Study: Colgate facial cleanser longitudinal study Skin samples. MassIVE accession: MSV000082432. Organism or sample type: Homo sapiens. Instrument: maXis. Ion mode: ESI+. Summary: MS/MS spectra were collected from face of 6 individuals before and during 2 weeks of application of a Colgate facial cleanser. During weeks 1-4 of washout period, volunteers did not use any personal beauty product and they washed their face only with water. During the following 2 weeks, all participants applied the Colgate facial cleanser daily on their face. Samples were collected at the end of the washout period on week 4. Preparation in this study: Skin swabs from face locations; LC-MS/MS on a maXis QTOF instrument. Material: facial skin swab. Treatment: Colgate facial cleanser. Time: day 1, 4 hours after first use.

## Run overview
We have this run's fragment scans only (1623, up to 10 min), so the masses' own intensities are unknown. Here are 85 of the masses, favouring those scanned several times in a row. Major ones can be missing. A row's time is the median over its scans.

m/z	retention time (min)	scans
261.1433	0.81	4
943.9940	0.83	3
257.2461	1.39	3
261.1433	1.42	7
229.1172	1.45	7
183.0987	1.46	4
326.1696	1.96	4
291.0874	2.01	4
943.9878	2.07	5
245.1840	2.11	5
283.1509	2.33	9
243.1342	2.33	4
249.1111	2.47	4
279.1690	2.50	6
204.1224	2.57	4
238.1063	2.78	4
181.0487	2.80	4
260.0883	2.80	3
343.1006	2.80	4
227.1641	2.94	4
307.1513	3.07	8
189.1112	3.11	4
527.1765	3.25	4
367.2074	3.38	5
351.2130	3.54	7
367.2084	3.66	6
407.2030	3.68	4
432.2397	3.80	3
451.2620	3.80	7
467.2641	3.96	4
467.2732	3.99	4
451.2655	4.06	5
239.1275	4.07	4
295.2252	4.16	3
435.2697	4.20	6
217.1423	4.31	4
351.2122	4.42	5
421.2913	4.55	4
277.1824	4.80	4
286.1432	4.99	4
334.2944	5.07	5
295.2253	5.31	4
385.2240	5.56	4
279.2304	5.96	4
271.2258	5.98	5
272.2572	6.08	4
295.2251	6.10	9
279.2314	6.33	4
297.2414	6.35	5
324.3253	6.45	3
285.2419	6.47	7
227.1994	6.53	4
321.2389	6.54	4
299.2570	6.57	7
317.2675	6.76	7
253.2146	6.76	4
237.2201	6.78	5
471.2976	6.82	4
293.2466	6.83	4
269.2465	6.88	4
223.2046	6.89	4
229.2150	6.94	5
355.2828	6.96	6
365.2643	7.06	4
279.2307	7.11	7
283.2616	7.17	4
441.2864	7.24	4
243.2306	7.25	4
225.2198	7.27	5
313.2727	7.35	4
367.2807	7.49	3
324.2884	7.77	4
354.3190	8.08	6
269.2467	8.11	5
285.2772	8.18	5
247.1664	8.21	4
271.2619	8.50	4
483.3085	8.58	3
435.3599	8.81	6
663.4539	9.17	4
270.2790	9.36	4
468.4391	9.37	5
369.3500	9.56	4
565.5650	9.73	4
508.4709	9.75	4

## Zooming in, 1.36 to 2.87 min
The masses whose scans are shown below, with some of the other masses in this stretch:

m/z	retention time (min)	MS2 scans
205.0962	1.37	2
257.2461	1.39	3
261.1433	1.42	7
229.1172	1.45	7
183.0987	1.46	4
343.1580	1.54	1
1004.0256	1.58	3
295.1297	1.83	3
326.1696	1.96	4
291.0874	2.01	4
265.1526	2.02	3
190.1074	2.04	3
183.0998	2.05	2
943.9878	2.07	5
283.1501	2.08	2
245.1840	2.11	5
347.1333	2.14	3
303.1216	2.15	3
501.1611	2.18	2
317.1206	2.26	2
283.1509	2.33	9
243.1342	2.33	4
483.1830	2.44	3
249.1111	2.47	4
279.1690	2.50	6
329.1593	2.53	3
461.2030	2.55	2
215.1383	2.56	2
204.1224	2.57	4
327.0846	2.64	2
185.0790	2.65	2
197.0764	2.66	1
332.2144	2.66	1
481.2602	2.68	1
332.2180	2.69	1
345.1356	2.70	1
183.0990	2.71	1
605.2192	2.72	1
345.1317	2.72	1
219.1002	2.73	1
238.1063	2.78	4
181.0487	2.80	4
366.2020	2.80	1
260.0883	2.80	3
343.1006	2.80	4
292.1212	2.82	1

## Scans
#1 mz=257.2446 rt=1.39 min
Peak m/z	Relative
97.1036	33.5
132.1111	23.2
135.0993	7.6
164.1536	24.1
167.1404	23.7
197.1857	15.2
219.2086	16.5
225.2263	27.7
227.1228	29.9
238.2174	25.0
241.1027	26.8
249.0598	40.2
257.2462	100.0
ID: Ion formula probably C16H33O2+. A better scan would help confirm this. Much of the strong signal is not assigned to this ion.

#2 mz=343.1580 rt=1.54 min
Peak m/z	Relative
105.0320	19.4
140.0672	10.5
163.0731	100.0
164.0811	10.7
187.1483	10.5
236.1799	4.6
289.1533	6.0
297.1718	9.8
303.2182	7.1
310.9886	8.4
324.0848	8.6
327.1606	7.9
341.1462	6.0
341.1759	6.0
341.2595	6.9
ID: Tentative formulas, best first: C18H23N4OS+ 0.24.

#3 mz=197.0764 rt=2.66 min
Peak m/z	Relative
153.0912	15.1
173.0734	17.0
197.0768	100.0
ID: Ion formula probably C8H14NaO4+. Another ion of the same compound would help confirm this.

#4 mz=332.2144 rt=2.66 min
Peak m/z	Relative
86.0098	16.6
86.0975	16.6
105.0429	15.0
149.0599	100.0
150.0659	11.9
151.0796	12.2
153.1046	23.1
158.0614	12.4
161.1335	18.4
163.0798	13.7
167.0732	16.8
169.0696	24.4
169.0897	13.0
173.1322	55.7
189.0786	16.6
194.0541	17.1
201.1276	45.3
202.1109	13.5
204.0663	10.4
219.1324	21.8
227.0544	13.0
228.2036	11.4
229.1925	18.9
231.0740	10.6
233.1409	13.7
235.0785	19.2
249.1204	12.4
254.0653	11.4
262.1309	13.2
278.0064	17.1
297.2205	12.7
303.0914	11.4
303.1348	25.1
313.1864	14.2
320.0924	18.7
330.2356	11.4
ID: Ion formula probably C15H30N3O5+. A better scan would help confirm this.
Structure candidates for C15H29N3O5 [M+H]+, most likely first: Ser-Leu-Leu, CC(C)CC(NC(=O)C(CC(C)C)NC(=O)C(N)CO)C(=O)O, p=0.12; Ser-Ile-Ile, CCC(C)C(NC(=O)C(NC(=O)C(N)CO)C(C)CC)C(=O)O, p=0.07; Thr-Val-Leu, CC(C)CC(NC(=O)C(NC(=O)C(N)C(C)O)C(C)C)C(=O)O, p=0.06; Ser-Leu-Ile, CCC(C)C(NC(=O)C(CC(C)C)NC(=O)C(N)CO)C(=O)O, p=0.05; Ser-Ile-Leu, CCC(C)C(NC(=O)C(N)CO)C(=O)NC(CC(C)C)C(=O)O, p=0.05; not listed, p=0.65

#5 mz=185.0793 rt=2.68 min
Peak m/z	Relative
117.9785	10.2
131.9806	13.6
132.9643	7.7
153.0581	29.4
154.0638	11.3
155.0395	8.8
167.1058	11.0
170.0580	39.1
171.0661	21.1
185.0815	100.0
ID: Composition C9H13O4+; not identified further. A better scan would help confirm this.

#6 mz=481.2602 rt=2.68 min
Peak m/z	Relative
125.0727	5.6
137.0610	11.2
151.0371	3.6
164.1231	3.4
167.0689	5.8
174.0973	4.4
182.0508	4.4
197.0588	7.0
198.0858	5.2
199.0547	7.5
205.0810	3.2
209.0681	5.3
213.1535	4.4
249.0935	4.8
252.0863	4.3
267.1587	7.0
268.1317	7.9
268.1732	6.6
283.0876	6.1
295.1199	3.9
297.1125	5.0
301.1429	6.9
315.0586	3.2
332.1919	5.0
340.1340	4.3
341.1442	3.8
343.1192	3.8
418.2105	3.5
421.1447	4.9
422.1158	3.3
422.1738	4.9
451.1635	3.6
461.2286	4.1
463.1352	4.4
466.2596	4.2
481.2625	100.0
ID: Composition C20H42NaO11+; not identified further. Another ion of the same compound would help confirm this.

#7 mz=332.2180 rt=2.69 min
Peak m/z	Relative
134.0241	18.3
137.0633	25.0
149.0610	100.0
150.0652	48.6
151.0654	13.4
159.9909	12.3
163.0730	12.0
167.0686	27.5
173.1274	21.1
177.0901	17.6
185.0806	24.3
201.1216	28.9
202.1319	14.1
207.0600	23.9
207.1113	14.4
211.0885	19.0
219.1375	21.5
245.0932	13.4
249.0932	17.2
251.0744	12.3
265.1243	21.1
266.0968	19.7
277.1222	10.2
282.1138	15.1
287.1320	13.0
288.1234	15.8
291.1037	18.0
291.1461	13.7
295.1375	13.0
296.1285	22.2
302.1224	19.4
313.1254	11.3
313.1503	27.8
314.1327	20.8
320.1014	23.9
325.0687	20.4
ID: Ion formula probably C15H30N3O5+. A better scan would help confirm this. Much of the strong signal is not assigned to this ion.

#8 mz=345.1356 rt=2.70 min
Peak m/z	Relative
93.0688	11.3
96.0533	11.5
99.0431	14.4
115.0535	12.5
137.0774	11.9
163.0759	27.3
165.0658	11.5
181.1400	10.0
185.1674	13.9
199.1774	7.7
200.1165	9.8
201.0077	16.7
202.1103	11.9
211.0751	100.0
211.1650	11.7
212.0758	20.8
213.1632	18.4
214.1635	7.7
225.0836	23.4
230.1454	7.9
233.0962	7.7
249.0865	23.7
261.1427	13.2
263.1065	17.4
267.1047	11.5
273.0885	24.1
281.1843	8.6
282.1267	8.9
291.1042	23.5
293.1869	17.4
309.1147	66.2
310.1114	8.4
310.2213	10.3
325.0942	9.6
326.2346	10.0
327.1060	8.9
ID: Losses from the precursor: 2 H2O to 309.1147, 3 H2O to 291.1042. Ion formula probably C19H21O6+. A better scan would help confirm this.

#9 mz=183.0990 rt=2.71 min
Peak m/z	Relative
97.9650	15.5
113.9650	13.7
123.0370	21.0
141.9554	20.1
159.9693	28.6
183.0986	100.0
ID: Likely inorganic or metal-containing ion. A better scan would help confirm this.

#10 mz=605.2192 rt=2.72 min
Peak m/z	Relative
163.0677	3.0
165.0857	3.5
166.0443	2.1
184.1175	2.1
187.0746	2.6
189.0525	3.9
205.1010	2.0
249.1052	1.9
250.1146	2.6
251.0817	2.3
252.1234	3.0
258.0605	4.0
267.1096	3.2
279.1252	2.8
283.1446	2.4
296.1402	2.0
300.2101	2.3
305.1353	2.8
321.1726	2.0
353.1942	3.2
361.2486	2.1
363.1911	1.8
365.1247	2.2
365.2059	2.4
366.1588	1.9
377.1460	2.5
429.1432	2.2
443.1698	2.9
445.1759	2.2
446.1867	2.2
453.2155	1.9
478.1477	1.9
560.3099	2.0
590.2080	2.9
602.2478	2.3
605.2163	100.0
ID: Losses from the precursor: C6H10O5 to 443.1698. Ion formula probably C28H38NaO13+. A better scan would help confirm this.

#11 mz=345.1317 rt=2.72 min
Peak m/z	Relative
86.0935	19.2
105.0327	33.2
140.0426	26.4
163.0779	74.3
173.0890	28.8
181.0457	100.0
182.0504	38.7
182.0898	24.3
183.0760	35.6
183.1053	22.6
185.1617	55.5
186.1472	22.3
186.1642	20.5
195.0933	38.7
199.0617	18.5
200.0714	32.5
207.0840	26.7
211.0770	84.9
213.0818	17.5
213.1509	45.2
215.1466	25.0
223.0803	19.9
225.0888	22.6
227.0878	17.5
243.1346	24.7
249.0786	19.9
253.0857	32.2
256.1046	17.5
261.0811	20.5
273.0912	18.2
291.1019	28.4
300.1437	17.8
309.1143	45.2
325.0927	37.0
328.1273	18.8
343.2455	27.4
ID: Losses from the precursor: 3 H2O to 291.1019. Ion formula probably C19H21O6+. A better scan would help confirm this. Much of the strong signal is not assigned to this ion.

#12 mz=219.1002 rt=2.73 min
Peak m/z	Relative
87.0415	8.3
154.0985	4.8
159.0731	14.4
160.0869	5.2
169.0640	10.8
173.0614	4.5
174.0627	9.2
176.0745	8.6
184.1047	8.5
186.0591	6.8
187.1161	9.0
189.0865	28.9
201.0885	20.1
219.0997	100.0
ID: Losses from the precursor: H2O to 201.0885. Composition C13H15O3+; not identified further. A better scan would help confirm this.

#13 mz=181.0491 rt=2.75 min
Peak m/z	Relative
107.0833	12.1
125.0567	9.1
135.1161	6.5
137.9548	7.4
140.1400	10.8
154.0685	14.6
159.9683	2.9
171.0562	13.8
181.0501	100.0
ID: Ion formula probably C9H9O4+. A better scan would help confirm this.

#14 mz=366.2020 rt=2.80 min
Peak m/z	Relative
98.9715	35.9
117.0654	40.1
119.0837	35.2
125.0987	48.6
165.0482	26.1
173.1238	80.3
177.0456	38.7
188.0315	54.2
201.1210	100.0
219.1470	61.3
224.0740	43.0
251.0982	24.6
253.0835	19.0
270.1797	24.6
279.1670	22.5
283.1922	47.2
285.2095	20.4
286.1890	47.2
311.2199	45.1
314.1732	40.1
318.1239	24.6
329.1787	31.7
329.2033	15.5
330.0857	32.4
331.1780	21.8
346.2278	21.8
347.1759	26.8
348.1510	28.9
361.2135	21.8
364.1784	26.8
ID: Ion formula probably C18H28N3O5+. A better scan would help confirm this.

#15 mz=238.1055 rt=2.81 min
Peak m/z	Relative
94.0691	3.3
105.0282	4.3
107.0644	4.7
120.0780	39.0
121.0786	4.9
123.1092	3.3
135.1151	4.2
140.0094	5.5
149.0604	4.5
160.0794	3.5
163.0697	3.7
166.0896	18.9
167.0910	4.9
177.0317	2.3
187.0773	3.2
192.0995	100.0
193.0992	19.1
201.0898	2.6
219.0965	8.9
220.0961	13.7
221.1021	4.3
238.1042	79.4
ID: Losses from the precursor: H2O to 220.0961, CH2O2 to 192.0995.

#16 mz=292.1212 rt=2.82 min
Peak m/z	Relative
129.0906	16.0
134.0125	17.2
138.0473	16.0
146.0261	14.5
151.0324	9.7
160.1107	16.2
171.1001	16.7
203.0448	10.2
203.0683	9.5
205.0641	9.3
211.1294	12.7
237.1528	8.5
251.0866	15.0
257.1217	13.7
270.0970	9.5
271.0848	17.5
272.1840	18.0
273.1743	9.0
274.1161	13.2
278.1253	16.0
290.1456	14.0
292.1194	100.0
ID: Ion formula probably C12H22NO5S+. A better scan would help confirm this.

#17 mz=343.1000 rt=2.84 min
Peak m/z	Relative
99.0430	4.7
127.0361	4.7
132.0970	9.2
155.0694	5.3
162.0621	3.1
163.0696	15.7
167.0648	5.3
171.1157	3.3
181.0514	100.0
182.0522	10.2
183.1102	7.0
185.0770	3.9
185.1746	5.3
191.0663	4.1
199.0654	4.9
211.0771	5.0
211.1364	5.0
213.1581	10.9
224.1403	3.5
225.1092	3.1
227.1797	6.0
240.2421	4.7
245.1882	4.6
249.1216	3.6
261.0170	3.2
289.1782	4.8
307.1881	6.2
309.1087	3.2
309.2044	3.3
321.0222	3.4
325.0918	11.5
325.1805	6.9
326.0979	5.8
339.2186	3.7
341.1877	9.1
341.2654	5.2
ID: Ion formula probably C15H19O9+. A better scan would help confirm this. Much of the strong signal is not assigned to this ion.

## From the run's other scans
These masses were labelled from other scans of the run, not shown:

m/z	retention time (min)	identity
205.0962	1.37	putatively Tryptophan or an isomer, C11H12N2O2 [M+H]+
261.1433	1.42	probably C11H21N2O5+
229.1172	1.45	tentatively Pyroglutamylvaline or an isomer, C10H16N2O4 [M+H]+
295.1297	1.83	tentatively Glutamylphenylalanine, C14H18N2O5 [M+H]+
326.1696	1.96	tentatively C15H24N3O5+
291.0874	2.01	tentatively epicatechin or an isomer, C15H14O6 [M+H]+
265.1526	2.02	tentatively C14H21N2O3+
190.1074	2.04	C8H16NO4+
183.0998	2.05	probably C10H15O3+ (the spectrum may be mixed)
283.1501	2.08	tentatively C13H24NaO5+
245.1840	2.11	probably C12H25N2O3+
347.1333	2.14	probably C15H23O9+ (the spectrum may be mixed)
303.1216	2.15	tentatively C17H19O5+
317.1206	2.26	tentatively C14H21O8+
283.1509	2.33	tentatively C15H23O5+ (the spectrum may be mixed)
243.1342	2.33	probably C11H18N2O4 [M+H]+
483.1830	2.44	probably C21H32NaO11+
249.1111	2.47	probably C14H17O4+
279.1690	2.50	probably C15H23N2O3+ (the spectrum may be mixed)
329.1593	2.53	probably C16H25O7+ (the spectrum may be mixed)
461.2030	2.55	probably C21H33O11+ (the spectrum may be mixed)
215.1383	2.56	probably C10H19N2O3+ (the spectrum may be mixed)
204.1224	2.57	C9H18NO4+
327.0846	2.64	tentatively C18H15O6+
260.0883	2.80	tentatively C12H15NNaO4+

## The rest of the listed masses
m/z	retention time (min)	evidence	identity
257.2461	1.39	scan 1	tentatively C16H33O2+ (the spectrum may be mixed)
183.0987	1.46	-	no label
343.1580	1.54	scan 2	no label
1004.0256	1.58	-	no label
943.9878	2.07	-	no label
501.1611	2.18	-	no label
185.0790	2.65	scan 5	probably C9H13O4+
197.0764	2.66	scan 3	tentatively C8H14NaO4+
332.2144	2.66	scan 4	tentatively C15H30N3O5+
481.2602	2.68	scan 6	probably C20H42NaO11+
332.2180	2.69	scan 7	tentatively C15H30N3O5+ (the spectrum may be mixed)
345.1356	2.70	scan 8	tentatively C19H21O6+
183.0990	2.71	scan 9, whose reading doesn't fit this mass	no label
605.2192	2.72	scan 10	tentatively C28H38NaO13+
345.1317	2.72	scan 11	tentatively C19H21O6+ (the spectrum may be mixed)
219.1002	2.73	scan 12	probably C13H15O3+
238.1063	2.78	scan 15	no label
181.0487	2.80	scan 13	tentatively C9H9O4+
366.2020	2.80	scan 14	tentatively C18H28N3O5+
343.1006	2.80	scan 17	tentatively C15H19O9+ (the spectrum may be mixed)
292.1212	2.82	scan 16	tentatively C12H22NO5S+